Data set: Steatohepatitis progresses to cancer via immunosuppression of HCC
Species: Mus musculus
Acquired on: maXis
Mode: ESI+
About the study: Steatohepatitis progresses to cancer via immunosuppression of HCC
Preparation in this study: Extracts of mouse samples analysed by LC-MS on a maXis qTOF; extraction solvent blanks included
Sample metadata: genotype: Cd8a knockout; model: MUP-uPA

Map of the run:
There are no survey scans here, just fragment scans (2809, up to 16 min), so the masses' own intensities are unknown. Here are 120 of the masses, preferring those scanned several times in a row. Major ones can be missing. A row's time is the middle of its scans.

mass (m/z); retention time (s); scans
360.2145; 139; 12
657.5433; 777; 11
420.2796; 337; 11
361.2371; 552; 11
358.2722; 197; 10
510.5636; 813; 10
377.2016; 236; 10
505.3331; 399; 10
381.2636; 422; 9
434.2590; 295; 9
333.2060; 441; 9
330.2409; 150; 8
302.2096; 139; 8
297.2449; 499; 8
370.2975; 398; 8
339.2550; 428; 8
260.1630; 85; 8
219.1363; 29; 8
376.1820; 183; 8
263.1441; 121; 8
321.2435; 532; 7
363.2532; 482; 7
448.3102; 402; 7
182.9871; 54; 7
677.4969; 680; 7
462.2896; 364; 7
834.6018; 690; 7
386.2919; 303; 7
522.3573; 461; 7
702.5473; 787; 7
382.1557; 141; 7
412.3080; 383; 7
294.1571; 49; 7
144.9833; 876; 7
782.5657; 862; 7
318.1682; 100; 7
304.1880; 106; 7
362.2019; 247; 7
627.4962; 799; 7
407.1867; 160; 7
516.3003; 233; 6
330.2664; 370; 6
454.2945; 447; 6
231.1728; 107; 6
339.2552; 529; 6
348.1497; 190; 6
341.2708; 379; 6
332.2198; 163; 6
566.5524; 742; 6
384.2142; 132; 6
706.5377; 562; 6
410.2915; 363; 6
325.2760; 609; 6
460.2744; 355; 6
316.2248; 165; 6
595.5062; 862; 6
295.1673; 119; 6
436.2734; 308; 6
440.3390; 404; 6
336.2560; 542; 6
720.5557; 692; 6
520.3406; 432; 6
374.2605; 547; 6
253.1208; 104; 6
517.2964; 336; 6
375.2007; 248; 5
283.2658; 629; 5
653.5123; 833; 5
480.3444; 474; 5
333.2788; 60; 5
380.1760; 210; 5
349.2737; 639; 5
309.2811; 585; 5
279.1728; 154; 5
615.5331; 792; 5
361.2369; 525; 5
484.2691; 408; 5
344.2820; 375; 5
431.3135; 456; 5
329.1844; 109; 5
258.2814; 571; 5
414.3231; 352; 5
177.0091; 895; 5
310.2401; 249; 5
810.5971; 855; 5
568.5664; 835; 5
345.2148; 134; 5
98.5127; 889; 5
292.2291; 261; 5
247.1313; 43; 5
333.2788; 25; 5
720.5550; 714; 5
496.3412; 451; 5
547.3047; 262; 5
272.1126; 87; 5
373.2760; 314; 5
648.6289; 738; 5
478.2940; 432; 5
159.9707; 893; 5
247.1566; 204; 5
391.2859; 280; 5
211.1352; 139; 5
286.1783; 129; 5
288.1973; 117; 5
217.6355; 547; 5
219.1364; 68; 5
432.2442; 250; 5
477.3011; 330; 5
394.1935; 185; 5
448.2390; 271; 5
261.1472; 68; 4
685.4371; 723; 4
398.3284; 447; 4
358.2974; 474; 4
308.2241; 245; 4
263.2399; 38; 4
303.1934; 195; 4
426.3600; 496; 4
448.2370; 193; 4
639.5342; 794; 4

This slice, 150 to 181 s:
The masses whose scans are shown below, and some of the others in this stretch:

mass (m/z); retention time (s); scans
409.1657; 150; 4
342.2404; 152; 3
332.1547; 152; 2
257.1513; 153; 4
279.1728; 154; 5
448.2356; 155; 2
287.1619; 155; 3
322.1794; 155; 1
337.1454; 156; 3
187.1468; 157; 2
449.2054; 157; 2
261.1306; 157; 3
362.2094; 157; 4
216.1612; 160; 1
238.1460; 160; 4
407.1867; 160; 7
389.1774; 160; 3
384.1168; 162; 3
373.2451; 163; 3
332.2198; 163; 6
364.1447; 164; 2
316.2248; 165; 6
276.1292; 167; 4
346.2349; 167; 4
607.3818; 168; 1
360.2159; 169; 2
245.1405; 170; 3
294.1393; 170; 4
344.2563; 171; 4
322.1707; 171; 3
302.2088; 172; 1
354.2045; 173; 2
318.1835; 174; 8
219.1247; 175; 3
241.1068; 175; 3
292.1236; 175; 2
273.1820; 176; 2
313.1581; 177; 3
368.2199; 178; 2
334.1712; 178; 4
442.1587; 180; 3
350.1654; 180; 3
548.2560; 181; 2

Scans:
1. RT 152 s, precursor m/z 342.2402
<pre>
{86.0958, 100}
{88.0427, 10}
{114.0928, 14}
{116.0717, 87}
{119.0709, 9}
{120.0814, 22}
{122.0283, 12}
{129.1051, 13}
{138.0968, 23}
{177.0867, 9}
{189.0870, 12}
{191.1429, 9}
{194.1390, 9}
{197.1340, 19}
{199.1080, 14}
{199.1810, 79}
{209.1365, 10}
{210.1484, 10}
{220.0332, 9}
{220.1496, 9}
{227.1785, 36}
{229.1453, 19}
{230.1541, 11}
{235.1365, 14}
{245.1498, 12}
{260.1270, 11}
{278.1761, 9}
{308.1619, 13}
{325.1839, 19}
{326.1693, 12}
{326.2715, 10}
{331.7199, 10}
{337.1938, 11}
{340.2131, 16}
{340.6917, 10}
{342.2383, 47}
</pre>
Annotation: Likely formula C17H31N3O4 ([M+H]+, ion C17H32N3O4+).
Assigned peaks: 342.2383 C17H32N3O4+ precursor | 278.1761 C16H24NO3+ | 245.1498 C11H21N2O4+ (C6H11N lost) | 235.1365 C14H19O3+ | 229.1453 C12H21O4+ (C5H11N3 lost) | 227.1785 C12H23N2O2+ (C5H9NO2 lost) | 199.1810 C11H23N2O+ (C6H9NO3 lost) | 199.1080 C9H15N2O3+ (C8H17NO lost) | 197.1340 C15H17+ | 194.1390 C8H20NO4+ (C9H12N2 lost) | 189.0870 C7H13N2O4+ (C10H19N lost) | 177.0867 C6H13N2O4+ (C11H19N lost) | 120.0814 C8H10N+ | 119.0709 C5H11O3+ | 116.0717 C5H10NO2+ | 114.0928 C6H12NO+ | 86.0958 C5H12N+
Structure candidates for C17H31N3O4 [M+H]+, most likely first: Leu-Leu-Pro, CC(C)CC(N)C(=O)NC(CC(C)C)C(=O)N1CCCC1C(=O)O (21%) | Ile-Leu-Pro, CCC(C)C(N)C(=O)NC(CC(C)C)C(=O)N1CCCC1C(=O)O (13%) | Leu-Ile-Pro, CCC(C)C(NC(=O)C(N)CC(C)C)C(=O)N1CCCC1C(=O)O (13%) | Ile-Ile-Pro, CCC(C)C(N)C(=O)NC(C(=O)N1CCCC1C(=O)O)C(C)CC (12%) | other (41%)

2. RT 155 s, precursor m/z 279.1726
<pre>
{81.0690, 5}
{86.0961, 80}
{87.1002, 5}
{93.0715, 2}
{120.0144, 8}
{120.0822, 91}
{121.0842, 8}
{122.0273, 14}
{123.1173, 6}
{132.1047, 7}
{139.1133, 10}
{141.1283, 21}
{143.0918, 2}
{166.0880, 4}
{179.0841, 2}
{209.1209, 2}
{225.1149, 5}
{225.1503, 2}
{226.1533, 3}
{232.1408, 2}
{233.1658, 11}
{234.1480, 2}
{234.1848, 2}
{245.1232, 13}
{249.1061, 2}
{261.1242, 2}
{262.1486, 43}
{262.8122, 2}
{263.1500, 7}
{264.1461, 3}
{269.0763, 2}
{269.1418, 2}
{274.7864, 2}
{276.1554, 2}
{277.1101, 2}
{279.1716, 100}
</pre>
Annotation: Likely formula C15H22N2O3 ([M+H]+, ion C15H23N2O3+).
Assigned peaks: 279.1716 C15H23N2O3+ precursor | 262.1486 C15H20NO3+ (NH3 lost) | 233.1658 C14H21N2O+ (CH2O2 lost) | 166.0880 C9H12NO2+ (C6H11NO lost) | 141.1283 C9H17O+ (C6H6N2O2 lost) | 139.1133 C9H15O+ (C6H8N2O2 lost) | 132.1047 C6H14NO2+ (C9H9NO lost) | 123.1173 C9H15+ (C6H8N2O3 lost) | 120.0822 C8H10N+ (C7H13NO3 lost) | 86.0961 C5H12N+ (C10H11NO3 lost) | 81.0690 C6H9+ (C9H14N2O3 lost)
Structure candidates for C15H22N2O3 [M+H]+, most likely first: H-Leu-Phe-OH, CC(C)CC(N)C(=O)NC(Cc1ccccc1)C(=O)O (15%) | other (85%)

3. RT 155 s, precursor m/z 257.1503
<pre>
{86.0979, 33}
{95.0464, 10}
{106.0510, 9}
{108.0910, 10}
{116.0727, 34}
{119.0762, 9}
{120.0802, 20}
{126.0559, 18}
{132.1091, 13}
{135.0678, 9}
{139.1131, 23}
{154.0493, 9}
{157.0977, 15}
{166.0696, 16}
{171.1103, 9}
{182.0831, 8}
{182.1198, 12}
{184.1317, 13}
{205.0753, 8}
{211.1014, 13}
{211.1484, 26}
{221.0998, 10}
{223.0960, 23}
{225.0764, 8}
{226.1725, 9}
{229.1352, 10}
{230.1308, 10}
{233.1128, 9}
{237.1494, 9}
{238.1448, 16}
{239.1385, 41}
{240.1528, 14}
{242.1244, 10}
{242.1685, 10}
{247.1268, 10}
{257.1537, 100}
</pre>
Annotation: Ion formula C12H21N2O4+; adduct and structure open. This scan alone may not settle the call.

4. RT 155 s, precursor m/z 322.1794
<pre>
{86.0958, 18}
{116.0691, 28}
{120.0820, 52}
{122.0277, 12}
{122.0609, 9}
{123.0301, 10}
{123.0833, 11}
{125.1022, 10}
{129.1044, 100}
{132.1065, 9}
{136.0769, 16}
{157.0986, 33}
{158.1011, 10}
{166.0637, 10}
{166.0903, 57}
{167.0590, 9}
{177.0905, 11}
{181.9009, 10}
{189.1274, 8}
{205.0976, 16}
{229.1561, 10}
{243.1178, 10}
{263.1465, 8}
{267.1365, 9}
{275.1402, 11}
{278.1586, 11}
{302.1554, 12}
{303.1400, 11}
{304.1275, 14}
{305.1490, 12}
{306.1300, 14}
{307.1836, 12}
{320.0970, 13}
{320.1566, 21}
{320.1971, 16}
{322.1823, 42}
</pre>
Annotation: Tentative composition C16H24N3O4+.
Assigned peaks: 305.1490 C16H21N2O4+ (NH3 lost) | 275.1402 C15H19N2O3+ (CH5NO lost) | 267.1365 C13H19N2O4+ (C3H5N lost) | 229.1561 C11H21N2O3+ (C5H3NO lost) | 205.0976 C11H13N2O2+ (C5H11NO2 lost) | 189.1274 C13H17O+ (C3H7N3O3 lost) | 157.0986 C7H13N2O2+ (C9H11NO2 lost) | 136.0769 C8H10NO+ (C8H14N2O3 lost) | 129.1044 C6H13N2O+ (C10H11NO3 lost) | 122.0609 C7H8NO+ | 120.0820 C8H10N+ | 86.0958 C5H12N+

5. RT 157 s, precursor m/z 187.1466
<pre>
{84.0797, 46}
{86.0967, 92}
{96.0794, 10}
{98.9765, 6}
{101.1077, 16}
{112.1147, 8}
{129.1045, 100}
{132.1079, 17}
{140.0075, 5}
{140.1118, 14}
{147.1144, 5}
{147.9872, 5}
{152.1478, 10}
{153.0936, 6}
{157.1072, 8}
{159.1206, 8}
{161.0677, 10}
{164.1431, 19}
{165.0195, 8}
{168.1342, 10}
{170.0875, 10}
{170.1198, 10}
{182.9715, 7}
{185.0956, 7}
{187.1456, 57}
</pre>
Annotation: Tentative composition C9H19N2O2+. This scan alone may not settle the call.
Assigned peaks: 187.1456 C9H19N2O2+ precursor | 170.1198 C9H16NO2+ (NH3 lost) | 147.1144 C6H15N2O2+ (C3H4 lost) | 129.1045 C6H13N2O+ (C3H6O lost) | 112.1147 C7H14N+ (C2H5NO2 lost) | 101.1077 C5H13N2+ (C4H6O2 lost) | 86.0967 C5H12N+ (C4H7NO2 lost) | 84.0797 C5H10N+ (C4H9NO2 lost)

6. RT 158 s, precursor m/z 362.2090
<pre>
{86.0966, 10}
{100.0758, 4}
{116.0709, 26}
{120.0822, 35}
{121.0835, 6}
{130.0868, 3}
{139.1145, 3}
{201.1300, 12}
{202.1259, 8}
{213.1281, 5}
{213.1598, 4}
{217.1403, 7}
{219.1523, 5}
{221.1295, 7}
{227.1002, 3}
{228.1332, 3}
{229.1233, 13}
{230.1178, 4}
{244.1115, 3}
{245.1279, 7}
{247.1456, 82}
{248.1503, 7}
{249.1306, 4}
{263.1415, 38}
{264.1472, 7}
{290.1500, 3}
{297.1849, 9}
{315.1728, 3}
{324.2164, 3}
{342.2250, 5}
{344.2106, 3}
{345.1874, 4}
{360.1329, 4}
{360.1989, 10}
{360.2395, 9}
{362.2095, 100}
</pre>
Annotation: [M+H]+ of C19H27N3O4; a weak lead is Val-Phe-Pro, CC(C)C(N)C(=O)NC(Cc1ccccc1)C(=O)N1CCCC1C(=O)O or something close to it.
Assigned peaks: 362.2095 C19H28N3O4+ precursor | 297.1849 C15H25N2O4+ (C4H3N lost) | 263.1415 C14H19N2O3+ (C5H9NO lost) | 249.1306 C18H17O+ | 247.1456 C14H19N2O2+ (C5H9NO2 lost) | 245.1279 C14H17N2O2+ (C5H11NO2 lost) | 230.1178 C14H16NO2+ (C5H12N2O2 lost) | 229.1233 C15H17O2+ (C4H11N3O2 lost) | 221.1295 C12H17N2O2+ (C7H11NO2 lost) | 219.1523 C13H19N2O+ (C6H9NO3 lost) | 213.1598 C11H21N2O2+ (C8H7NO2 lost) | 213.1281 C15H17O+ (C4H11N3O3 lost) | 202.1259 C13H16NO+ (C6H12N2O3 lost) | 201.1300 C14H17O+ (C5H11N3O3 lost) | 139.1145 C9H15O+ | 120.0822 C8H10N+ | 116.0709 C5H10NO2+ | 100.0758 C5H10NO+ | 86.0966 C5H12N+

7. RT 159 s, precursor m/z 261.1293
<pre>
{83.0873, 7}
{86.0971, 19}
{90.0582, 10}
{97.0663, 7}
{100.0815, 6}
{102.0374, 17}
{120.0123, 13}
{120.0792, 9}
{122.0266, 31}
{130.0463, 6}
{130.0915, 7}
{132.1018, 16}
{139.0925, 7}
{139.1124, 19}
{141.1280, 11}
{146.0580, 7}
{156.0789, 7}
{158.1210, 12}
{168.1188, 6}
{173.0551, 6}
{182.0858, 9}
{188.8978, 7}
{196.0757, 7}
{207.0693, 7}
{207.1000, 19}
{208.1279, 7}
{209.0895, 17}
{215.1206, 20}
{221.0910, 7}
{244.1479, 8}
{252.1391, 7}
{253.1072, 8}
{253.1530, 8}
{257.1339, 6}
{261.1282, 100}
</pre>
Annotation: Tentative composition C11H21N2O3S+. This scan alone may not settle the call.
Assigned peaks: 261.1282 C11H21N2O3S+ precursor | 215.1206 C10H19N2OS+ (CH2O2 lost) | 182.0858 C6H16NO3S+ (C5H5N lost) | 141.1280 C9H17O+ (C2H4N2O2S lost) | 139.1124 C9H15O+ (C2H6N2O2S lost) | 132.1018 C6H14NO2+ (C5H7NOS lost) | 122.0266 C3H8NO2S+ (C8H13NO lost) | 120.0123 C3H6NO2S+ (C8H15NO lost) | 102.0374 C4H8NS+ (C7H13NO3 lost) | 97.0663 C6H9O+ (C5H12N2O2S lost) | 86.0971 C5H12N+ (C6H9NO3S lost) | 83.0873 C6H11+ (C5H10N2O3S lost)

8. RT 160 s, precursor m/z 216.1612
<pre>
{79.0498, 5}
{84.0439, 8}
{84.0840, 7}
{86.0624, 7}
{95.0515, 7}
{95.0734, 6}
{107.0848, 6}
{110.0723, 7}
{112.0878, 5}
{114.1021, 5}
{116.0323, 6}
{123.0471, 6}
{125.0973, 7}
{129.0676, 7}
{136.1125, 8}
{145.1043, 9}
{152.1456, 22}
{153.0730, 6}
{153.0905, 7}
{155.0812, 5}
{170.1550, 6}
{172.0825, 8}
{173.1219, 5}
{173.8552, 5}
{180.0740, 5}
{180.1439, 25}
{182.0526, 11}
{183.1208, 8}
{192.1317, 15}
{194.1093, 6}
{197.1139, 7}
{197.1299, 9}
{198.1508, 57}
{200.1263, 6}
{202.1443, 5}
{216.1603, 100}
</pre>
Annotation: Tentative composition C11H22NO3+.
Assigned peaks: 216.1603 C11H22NO3+ precursor | 202.1443 C10H20NO3+ (CH2 lost) | 198.1508 C11H20NO2+ (H2O lost) | 170.1550 C10H20NO+ (CH2O2 lost) | 153.0905 C9H13O2+ | 152.1456 C10H18N+ (CH2O2 + H2O lost) | 136.1125 C9H14N+ | 125.0973 C8H13O+ (C3H9NO2 lost) | 107.0848 C8H11+ | 95.0515 C6H7O+ | 86.0624 C4H8NO+ (C7H14O2 lost) | 84.0439 C4H6NO+ (C7H16O2 lost)

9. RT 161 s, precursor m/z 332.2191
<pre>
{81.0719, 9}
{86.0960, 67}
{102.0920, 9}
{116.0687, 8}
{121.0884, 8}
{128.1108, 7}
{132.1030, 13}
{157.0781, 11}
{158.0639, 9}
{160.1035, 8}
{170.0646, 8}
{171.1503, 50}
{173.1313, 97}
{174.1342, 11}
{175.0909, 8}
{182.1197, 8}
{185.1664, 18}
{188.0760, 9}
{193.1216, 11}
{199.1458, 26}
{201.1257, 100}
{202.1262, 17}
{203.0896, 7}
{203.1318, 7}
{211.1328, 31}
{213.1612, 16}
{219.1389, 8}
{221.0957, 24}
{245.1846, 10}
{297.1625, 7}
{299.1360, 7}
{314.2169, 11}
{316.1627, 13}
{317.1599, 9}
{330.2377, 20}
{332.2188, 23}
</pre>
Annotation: Tentative composition C15H30N3O5+. This scan alone may not settle the call.
Assigned peaks: 332.2188 C15H30N3O5+ precursor | 245.1846 C12H25N2O3+ (C3H5NO2 lost) | 219.1389 C14H19O2+ | 213.1612 C11H21N2O2+ (C4H9NO3 lost) | 201.1257 C9H17N2O3+ (C6H13NO2 lost) | 199.1458 C10H19N2O2+ (C5H11NO3 lost) | 185.1664 C10H21N2O+ (C5H9NO4 lost) | 182.1197 C10H16NO2+ (C5H14N2O3 lost) | 173.1313 C8H17N2O2+ (C7H13NO3 lost) | 171.1503 C9H19N2O+ (C6H11NO4 lost) | 157.0781 C10H9N2+ | 132.1030 C6H14NO2+ | 121.0884 C5H13O3+ | 102.0920 C5H12NO+ | 86.0960 C5H12N+ | 81.0719 C6H9+
Structure candidates for C15H29N3O5 [M+H]+, most likely first: Ser-Ile-Ile, CCC(C)C(NC(=O)C(NC(=O)C(N)CO)C(C)CC)C(=O)O (9%) | Ser-Ile-Leu, CCC(C)C(NC(=O)C(N)CO)C(=O)NC(CC(C)C)C(=O)O (7%) | Ser-Leu-Leu, CC(C)CC(NC(=O)C(CC(C)C)NC(=O)C(N)CO)C(=O)O (7%) | Ser-Leu-Ile, CCC(C)C(NC(=O)C(CC(C)C)NC(=O)C(N)CO)C(=O)O (5%) | Thr-Val-Leu, CC(C)CC(NC(=O)C(NC(=O)C(N)C(C)O)C(C)C)C(=O)O (4%) | other (68%)

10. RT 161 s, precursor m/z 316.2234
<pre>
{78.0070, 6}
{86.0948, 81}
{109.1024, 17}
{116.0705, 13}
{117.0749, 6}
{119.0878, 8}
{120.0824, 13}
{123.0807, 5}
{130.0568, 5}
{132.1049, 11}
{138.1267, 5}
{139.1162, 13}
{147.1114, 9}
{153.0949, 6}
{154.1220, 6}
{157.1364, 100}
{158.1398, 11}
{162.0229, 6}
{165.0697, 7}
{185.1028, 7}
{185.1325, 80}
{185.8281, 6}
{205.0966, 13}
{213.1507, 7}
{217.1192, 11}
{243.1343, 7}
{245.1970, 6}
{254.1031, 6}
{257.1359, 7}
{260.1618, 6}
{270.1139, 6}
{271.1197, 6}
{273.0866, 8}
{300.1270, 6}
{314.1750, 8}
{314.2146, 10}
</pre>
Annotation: Tentative composition C15H30N3O4+. This scan alone may not settle the call.
Assigned peaks: 260.1618 C11H22N3O4+ (C4H8 lost) | 243.1343 C11H19N2O4+ (C4H11N lost) | 217.1192 C9H17N2O4+ (C6H13N lost) | 213.1507 C12H21O3+ (C3H9N3O lost) | 185.1325 C14H17+ | 165.0697 C13H9+ | 157.1364 C8H17N2O+ (C7H13NO3 lost) | 154.1220 C9H16NO+ (C6H14N2O3 lost) | 123.0807 C8H11O+ (C7H19N3O3 lost) | 120.0824 C8H10N+ | 119.0878 C9H11+ | 116.0705 C5H10NO2+ | 109.1024 C8H13+
Structure candidates for C15H29N3O4 [M+H]+, most likely first: Leu-Ala-Leu, CC(C)CC(N)C(=O)NC(C)C(=O)NC(CC(C)C)C(=O)O (10%) | Ala-Ile-Ile, CCC(C)C(NC(=O)C(NC(=O)C(C)N)C(C)CC)C(=O)O (5%) | Ala-Leu-Leu, CC(C)CC(NC(=O)C(CC(C)C)NC(=O)C(C)N)C(=O)O (3%) | Ala-Ile-Leu, CCC(C)C(NC(=O)C(C)N)C(=O)NC(CC(C)C)C(=O)O (3%) | Ala-Leu-Ile, CCC(C)C(NC(=O)C(CC(C)C)NC(=O)C(C)N)C(=O)O (3%) | other (76%)

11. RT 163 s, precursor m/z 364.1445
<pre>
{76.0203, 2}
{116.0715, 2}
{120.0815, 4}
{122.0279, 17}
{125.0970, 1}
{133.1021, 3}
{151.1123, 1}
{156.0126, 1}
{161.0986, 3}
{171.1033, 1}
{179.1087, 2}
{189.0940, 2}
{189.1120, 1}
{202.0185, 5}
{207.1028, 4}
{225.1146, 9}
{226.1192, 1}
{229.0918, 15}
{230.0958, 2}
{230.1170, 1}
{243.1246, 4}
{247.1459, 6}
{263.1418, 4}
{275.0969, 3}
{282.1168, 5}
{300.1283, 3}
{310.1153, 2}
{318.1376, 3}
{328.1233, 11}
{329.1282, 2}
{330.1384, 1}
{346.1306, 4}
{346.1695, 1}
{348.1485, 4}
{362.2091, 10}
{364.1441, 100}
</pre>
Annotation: Likely formula C15H25NO7S ([M+H]+, ion C15H26NO7S+). Likely class: Carboxylic acids and derivatives.
Assigned peaks: 364.1441 C15H26NO7S+ precursor | 346.1306 C15H24NO6S+ (H2O lost) | 328.1233 C15H22NO5S+ (2 H2O lost) | 318.1376 C14H24NO5S+ (CH2O2 lost) | 310.1153 C15H20NO4S+ (3 H2O lost) | 300.1283 C14H22NO4S+ (CH2O2 + H2O lost) | 282.1168 C14H20NO3S+ | 275.0969 C12H19O5S+ (C3H7NO2 lost) | 243.1246 C12H19O5+ (C3H7NO2S lost) | 229.0918 C11H17O3S+ (C4H9NO4 lost) | 207.1028 C12H15O3+ | 202.0185 C7H8NO4S+ (C8H18O3 lost) | 189.1120 C9H17O4+ (C6H9NO3S lost) | 179.1087 C11H15O2+ (C4H11NO5S lost) | 171.1033 C9H15O3+ (C6H11NO4S lost) | 156.0126 C6H6NO2S+ | 151.1123 C10H15O+ | 133.1021 C10H13+ | 125.0970 C8H13O+ | 122.0279 C3H8NO2S+ | 120.0815 C8H10N+ | 116.0715 C5H10NO2+

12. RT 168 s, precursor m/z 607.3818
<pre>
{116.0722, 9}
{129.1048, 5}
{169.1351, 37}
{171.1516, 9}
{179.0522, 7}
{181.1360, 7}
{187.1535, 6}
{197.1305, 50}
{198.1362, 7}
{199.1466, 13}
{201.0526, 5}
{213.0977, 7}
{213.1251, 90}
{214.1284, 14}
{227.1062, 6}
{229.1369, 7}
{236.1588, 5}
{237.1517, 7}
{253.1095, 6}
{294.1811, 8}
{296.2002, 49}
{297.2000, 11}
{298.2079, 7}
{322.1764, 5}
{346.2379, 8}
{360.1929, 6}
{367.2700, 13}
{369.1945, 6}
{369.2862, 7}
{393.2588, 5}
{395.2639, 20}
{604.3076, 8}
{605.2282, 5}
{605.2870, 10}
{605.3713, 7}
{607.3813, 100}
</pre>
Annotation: [M+H]+ of C30H50N6O7; a weak lead is CC(C)C(NC(=O)C1CCCN1)C(=O)NC(C(=O)NC(C(=O)N1CCCC1C(=O)N1CCCC1C(=O)O)C(C)C)C(C)C or something close to it. Likely class: Polypeptides.
Assigned peaks: 607.3813 C30H51N6O7+ precursor | 297.2000 C19H25N2O+ | 237.1517 C14H21O3+ | 229.1369 C14H17N2O+ | 213.1251 C10H17N2O3+ | 199.1466 C10H19N2O2+ | 197.1305 C10H17N2O2+ | 181.1360 C10H17N2O+ | 171.1516 C9H19N2O+ | 169.1351 C9H17N2O+ | 129.1048 C6H13N2O+ | 116.0722 C5H10NO2+

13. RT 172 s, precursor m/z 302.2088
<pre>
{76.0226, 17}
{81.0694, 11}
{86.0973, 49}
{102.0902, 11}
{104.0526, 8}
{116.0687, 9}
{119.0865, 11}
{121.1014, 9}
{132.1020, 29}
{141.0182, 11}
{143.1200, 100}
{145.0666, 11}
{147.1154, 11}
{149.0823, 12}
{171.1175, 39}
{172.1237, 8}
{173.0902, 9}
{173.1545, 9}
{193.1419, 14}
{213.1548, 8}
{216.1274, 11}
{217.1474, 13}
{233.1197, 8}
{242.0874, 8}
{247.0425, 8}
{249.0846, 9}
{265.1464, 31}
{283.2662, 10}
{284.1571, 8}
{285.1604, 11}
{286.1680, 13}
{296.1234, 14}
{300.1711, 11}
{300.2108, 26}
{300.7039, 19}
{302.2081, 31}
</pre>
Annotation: Tentative composition C14H28N3O4+. This scan alone may not settle the call.
Assigned peaks: 302.2081 C14H28N3O4+ precursor | 173.1545 C10H21O2+ (C4H7N3O2 lost) | 171.1175 C13H15+ | 149.0823 C6H13O4+ (C8H15N3 lost) | 147.1154 C6H15N2O2+ (C8H13NO2 lost) | 145.0666 C10H9O+ | 143.1200 C7H15N2O+ (C7H13NO3 lost) | 141.0182 C6H5O4+ | 132.1020 C6H14NO2+ (C8H14N2O2 lost) | 121.1014 C9H13+ (C5H15N3O4 lost) | 119.0865 C9H11+ | 102.0902 C5H12NO+ | 86.0973 C5H12N+ | 81.0694 C6H9+
Structure candidates for C14H27N3O4 [M+H]+, most likely first: Gly-Leu-Leu, CC(C)CC(NC(=O)C(CC(C)C)NC(=O)CN)C(=O)O (13%) | Gly-Ile-Leu, CCC(C)C(NC(=O)CN)C(=O)NC(CC(C)C)C(=O)O (7%) | Gly-Leu-Ile, CCC(C)C(NC(=O)C(CC(C)C)NC(=O)CN)C(=O)O (5%) | Gly-Ile-Ile, CCC(C)C(NC(=O)C(NC(=O)CN)C(C)CC)C(=O)O (4%) | CC(C)CC(N)C(=O)NCC(=O)NC(CC(C)C)C(=O)O (4%) | other (67%)

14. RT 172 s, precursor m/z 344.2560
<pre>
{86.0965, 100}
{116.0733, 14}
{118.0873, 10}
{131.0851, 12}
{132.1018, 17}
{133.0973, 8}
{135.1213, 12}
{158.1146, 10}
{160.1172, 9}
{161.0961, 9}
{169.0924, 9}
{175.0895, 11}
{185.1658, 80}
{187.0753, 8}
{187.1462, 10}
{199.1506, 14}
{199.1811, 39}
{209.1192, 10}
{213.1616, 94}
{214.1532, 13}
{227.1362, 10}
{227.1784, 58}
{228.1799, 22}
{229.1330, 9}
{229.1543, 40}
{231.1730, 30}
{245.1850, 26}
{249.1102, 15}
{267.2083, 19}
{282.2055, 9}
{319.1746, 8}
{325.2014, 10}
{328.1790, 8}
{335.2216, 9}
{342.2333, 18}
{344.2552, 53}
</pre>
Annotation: Tentative composition C17H34N3O4+. This scan alone may not settle the call.
Assigned peaks: 344.2552 C17H34N3O4+ precursor | 282.2055 C16H28NO3+ (CH6N2O lost) | 267.2083 C15H27N2O2+ (C2H7NO2 lost) | 245.1850 C12H25N2O3+ (C5H9NO lost) | 231.1730 C11H23N2O3+ (C6H11NO lost) | 229.1543 C11H21N2O3+ (C6H13NO lost) | 227.1784 C12H23N2O2+ (C5H11NO2 lost) | 213.1616 C11H21N2O2+ (C6H13NO2 lost) | 199.1811 C11H23N2O+ (C6H11NO3 lost) | 199.1506 C15H19+ | 187.1462 C9H19N2O2+ (C8H15NO2 lost) | 185.1658 C10H21N2O+ (C7H13NO3 lost) | 175.0895 C10H11N2O+ | 161.0961 C11H13O+ | 133.0973 C5H13N2O2+ | 132.1018 C6H14NO2+ | 131.0851 C10H11+ | 118.0873 C5H12NO2+ | 86.0965 C5H12N+
Structure candidates for C17H33N3O4 [M+H]+, most likely first: Val-Ile-Ile, CCC(C)C(NC(=O)C(NC(=O)C(N)C(C)C)C(C)CC)C(=O)O (22%) | Val-Ile-Leu, CCC(C)C(NC(=O)C(N)C(C)C)C(=O)NC(CC(C)C)C(=O)O (4%) | Ile-Val-Ile, CCC(C)C(N)C(=O)NC(C(=O)NC(C(=O)O)C(C)CC)C(C)C (3%) | Ile-Val-Leu, CCC(C)C(N)C(=O)NC(C(=O)NC(CC(C)C)C(=O)O)C(C)C (3%) | Leu-Val-Ile, CCC(C)C(NC(=O)C(NC(=O)C(N)CC(C)C)C(C)C)C(=O)O (3%) | other (65%)

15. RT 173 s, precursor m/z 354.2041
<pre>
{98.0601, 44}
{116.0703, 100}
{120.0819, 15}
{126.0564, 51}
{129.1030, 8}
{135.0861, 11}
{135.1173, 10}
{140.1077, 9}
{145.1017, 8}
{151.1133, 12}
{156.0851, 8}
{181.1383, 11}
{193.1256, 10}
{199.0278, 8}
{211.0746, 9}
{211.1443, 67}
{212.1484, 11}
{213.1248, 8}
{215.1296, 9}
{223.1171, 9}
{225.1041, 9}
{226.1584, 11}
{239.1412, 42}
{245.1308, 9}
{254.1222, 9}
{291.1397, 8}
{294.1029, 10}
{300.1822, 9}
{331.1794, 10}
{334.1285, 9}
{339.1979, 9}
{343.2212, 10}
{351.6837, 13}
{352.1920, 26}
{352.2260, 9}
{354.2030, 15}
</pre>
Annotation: Likely formula C17H27N3O5 ([M+H]+, ion C17H28N3O5+). This scan alone may not settle the call.
Assigned peaks: 354.2030 C17H28N3O5+ precursor | 300.1822 C15H26NO5+ (C2H2N2 lost) | 254.1222 C16H16NO2+ | 245.1308 C14H17N2O2+ | 239.1412 C12H19N2O3+ (C5H9NO2 lost) | 225.1041 C14H13N2O+ | 215.1296 C11H19O4+ (C6H9N3O lost) | 213.1248 C10H17N2O3+ (C7H11NO2 lost) | 211.1443 C11H19N2O2+ (C6H9NO3 lost) | 193.1256 C12H17O2+ (C5H11N3O3 lost) | 151.1133 C10H15O+ | 145.1017 C11H13+ | 140.1077 C8H14NO+ | 135.1173 C10H15+ | 129.1030 C6H13N2O+ | 126.0564 C6H8NO2+ | 120.0819 C8H10N+ | 116.0703 C5H10NO2+ | 98.0601 C5H8NO+

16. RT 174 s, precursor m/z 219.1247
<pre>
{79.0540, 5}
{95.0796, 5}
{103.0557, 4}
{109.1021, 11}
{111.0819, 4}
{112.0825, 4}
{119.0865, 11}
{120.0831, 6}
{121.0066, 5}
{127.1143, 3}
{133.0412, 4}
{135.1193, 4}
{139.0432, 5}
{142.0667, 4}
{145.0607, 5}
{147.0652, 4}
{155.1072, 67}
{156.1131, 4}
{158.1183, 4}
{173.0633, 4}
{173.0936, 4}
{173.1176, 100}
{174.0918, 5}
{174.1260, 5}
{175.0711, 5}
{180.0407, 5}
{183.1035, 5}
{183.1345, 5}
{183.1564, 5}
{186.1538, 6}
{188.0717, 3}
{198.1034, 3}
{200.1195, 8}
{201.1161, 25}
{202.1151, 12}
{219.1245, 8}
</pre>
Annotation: Tentative composition C10H19O5+.
Assigned peaks: 219.1245 C10H19O5+ precursor | 183.1035 C10H15O3+ (2 H2O lost) | 173.1176 C9H17O3+ (CH2O2 lost) | 155.1072 C9H15O2+ (CH2O2 + H2O lost) | 147.0652 C6H11O4+ (C4H8O lost) | 119.0865 C9H11+ | 109.1021 C8H13+ (C2H6O5 lost) | 79.0540 C6H7+

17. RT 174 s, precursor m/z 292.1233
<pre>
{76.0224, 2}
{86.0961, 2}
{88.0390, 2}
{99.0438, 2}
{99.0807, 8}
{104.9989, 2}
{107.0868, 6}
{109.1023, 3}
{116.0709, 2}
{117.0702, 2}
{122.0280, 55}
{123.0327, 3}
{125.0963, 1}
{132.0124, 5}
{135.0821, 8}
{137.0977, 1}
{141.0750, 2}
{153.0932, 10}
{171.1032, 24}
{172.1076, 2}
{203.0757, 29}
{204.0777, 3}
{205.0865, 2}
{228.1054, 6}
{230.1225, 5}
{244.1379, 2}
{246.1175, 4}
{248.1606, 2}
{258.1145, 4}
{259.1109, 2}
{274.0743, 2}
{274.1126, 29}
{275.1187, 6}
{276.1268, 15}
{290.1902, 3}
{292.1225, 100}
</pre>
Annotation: Likely formula C12H21NO5S ([M+H]+, ion C12H22NO5S+). Likely class: Carboxylic acids and derivatives.
Assigned peaks: 292.1225 C12H22NO5S+ precursor | 274.1126 C12H20NO4S+ (H2O lost) | 246.1175 C11H20NO3S+ (CH2O2 lost) | 230.1225 C11H20NO2S+ (CH2O3 lost) | 228.1054 C11H18NO2S+ (CH2O2 + H2O lost) | 203.0757 C9H15O3S+ (C3H7NO2 lost) | 171.1032 C9H15O3+ (C3H7NO2S lost) | 153.0932 C9H13O2+ (C3H9NO3S lost) | 135.0821 C9H11O+ | 132.0124 C4H6NO2S+ (C8H16O3 lost) | 122.0280 C3H8NO2S+ (C9H14O3 lost) | 109.1023 C8H13+ (C4H9NO5S lost) | 107.0868 C8H11+ (C4H11NO5S lost) | 99.0807 C6H11O+ (C6H11NO4S lost)

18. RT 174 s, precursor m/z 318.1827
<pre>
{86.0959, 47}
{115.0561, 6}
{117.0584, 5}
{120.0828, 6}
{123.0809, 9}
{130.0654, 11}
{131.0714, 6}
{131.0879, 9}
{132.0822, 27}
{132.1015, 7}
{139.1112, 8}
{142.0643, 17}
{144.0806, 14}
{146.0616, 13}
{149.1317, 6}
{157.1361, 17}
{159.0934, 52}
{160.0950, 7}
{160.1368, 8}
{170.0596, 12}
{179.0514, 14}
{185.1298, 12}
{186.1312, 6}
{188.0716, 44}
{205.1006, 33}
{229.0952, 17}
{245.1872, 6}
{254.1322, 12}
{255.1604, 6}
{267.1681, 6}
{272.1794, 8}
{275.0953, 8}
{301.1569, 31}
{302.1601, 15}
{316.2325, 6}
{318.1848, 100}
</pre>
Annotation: [M+H]+ of C17H23N3O3; a weak lead is H-ile-trp-oh, CCC(C)C(N)C(=O)NC(Cc1c[nH]c2ccccc12)C(=O)O or something close to it. Likely class: Carboxylic acids and derivatives.
Assigned peaks: 318.1848 C17H24N3O3+ precursor | 301.1569 C17H21N2O3+ (NH3 lost) | 272.1794 C16H22N3O+ (CH2O2 lost) | 254.1322 C15H16N3O+ | 188.0716 C11H10NO2+ (C6H14N2O lost) | 185.1298 C9H17N2O2+ (C8H7NO lost) | 170.0596 C11H8NO+ (C6H16N2O2 lost) | 159.0934 C10H11N2+ (C7H13NO3 lost) | 157.1361 C8H17N2O+ (C9H7NO2 lost) | 149.1317 C11H17+ (C6H7N3O3 lost) | 146.0616 C9H8NO+ (C8H16N2O2 lost) | 144.0806 C10H10N+ (C7H14N2O3 lost) | 142.0643 C10H8N+ (C7H16N2O3 lost) | 132.1015 C6H14NO2+ (C11H10N2O lost) | 132.0822 C9H10N+ (C8H14N2O3 lost) | 131.0879 C10H11+ (C7H13N3O3 lost) | 131.0714 C6H11O3+ (C11H13N3 lost) | 130.0654 C9H8N+ (C8H16N2O3 lost) | 123.0809 C8H11O+ (C9H13N3O2 lost) | 120.0828 C8H10N+ (C9H14N2O3 lost) | 115.0561 C9H7+ | 86.0959 C5H12N+
Structure candidates for C17H23N3O3 [M+H]+, most likely first: H-ile-trp-oh, CCC(C)C(N)C(=O)NC(Cc1c[nH]c2ccccc12)C(=O)O (34%) | Leu-Trp, CC(C)CC(N)C(=O)NC(Cc1c[nH]c2ccccc12)C(=O)O (13%) | tryptophylisoleucine, CCC(C)C(NC(=O)C(N)Cc1c[nH]c2ccccc12)C(=O)O (7%) | CC(C)CC(NC(=O)C(N)Cc1c[nH]c2ccccc12)C(=O)O (5%) | other (41%)

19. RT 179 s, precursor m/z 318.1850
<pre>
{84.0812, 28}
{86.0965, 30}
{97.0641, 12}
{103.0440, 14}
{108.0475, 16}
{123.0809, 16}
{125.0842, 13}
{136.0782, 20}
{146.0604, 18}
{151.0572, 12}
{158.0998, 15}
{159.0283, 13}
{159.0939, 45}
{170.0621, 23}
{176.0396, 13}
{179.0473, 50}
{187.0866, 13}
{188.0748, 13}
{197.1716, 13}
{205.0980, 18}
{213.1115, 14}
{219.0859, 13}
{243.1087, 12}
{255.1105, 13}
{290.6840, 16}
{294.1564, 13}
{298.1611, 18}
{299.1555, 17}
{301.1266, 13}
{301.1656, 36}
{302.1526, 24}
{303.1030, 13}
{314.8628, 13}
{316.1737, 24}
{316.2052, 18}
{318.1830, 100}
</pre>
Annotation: Likely formula C17H23N3O3 ([M+H]+, ion C17H24N3O3+). This scan alone may not settle the call.
Assigned peaks: 318.1830 C17H24N3O3+ precursor | 302.1526 C16H20N3O3+ (CH4 lost) | 205.0980 C11H13N2O2+ (C6H11NO lost) | 187.0866 C11H11N2O+ (C6H13NO2 lost) | 179.0473 C8H7N2O3+ (C9H17N lost) | 170.0621 C11H8NO+ (C6H16N2O2 lost) | 159.0939 C10H11N2+ (C7H13NO3 lost) | 146.0604 C9H8NO+ (C8H16N2O2 lost) | 136.0782 C8H10NO+ (C9H14N2O2 lost) | 123.0809 C8H11O+ (C9H13N3O2 lost) | 86.0965 C5H12N+ | 84.0812 C5H10N+
Structure candidates for C17H23N3O3 [M+H]+, most likely first: tryptophylisoleucine, CCC(C)C(NC(=O)C(N)Cc1c[nH]c2ccccc12)C(=O)O (23%) | CC(C)CC(NC(=O)C(N)Cc1c[nH]c2ccccc12)C(=O)O (16%) | other (61%)

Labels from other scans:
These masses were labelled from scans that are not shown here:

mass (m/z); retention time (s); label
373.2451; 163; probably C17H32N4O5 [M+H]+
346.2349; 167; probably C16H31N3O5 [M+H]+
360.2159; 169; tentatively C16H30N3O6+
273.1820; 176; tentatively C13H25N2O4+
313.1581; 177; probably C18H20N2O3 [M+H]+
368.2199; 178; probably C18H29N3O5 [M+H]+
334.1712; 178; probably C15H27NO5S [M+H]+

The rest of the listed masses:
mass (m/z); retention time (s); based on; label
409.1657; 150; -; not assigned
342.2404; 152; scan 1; probably C17H31N3O4 [M+H]+
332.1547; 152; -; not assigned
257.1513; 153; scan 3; probably C12H21N2O4+
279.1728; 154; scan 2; probably C15H22N2O3 [M+H]+
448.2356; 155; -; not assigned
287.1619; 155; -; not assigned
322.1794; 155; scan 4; tentatively C16H24N3O4+
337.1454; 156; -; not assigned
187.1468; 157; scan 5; tentatively C9H19N2O2+
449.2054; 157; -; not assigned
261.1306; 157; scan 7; tentatively C11H21N2O3S+
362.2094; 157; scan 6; tentatively Val-Phe-Pro or an isomer, C19H27N3O4 [M+H]+
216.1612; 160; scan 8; tentatively C11H22NO3+
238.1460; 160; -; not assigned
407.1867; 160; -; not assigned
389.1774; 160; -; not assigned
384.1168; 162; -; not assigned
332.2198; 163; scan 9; tentatively C15H30N3O5+
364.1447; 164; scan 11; probably C15H25NO7S [M+H]+
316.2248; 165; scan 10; tentatively C15H30N3O4+
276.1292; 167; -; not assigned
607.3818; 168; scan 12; tentatively CC(C)C(NC(=O)C1CCCN1)C(=O)NC(C(=O)NC(C(=O)N1CCCC1C(=O)N1CCCC1C(=O)O)C(C)C)C(C)C or an isomer, C30H50N6O7 [M+H]+
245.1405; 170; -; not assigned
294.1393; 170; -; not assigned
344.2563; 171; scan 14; tentatively C17H34N3O4+
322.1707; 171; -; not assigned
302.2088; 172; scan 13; tentatively C14H28N3O4+
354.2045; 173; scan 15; probably C17H27N3O5 [M+H]+
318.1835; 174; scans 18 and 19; tentatively H-ile-trp-oh or an isomer, C17H23N3O3 [M+H]+
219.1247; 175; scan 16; tentatively C10H19O5+
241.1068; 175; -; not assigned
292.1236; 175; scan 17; probably C12H21NO5S [M+H]+
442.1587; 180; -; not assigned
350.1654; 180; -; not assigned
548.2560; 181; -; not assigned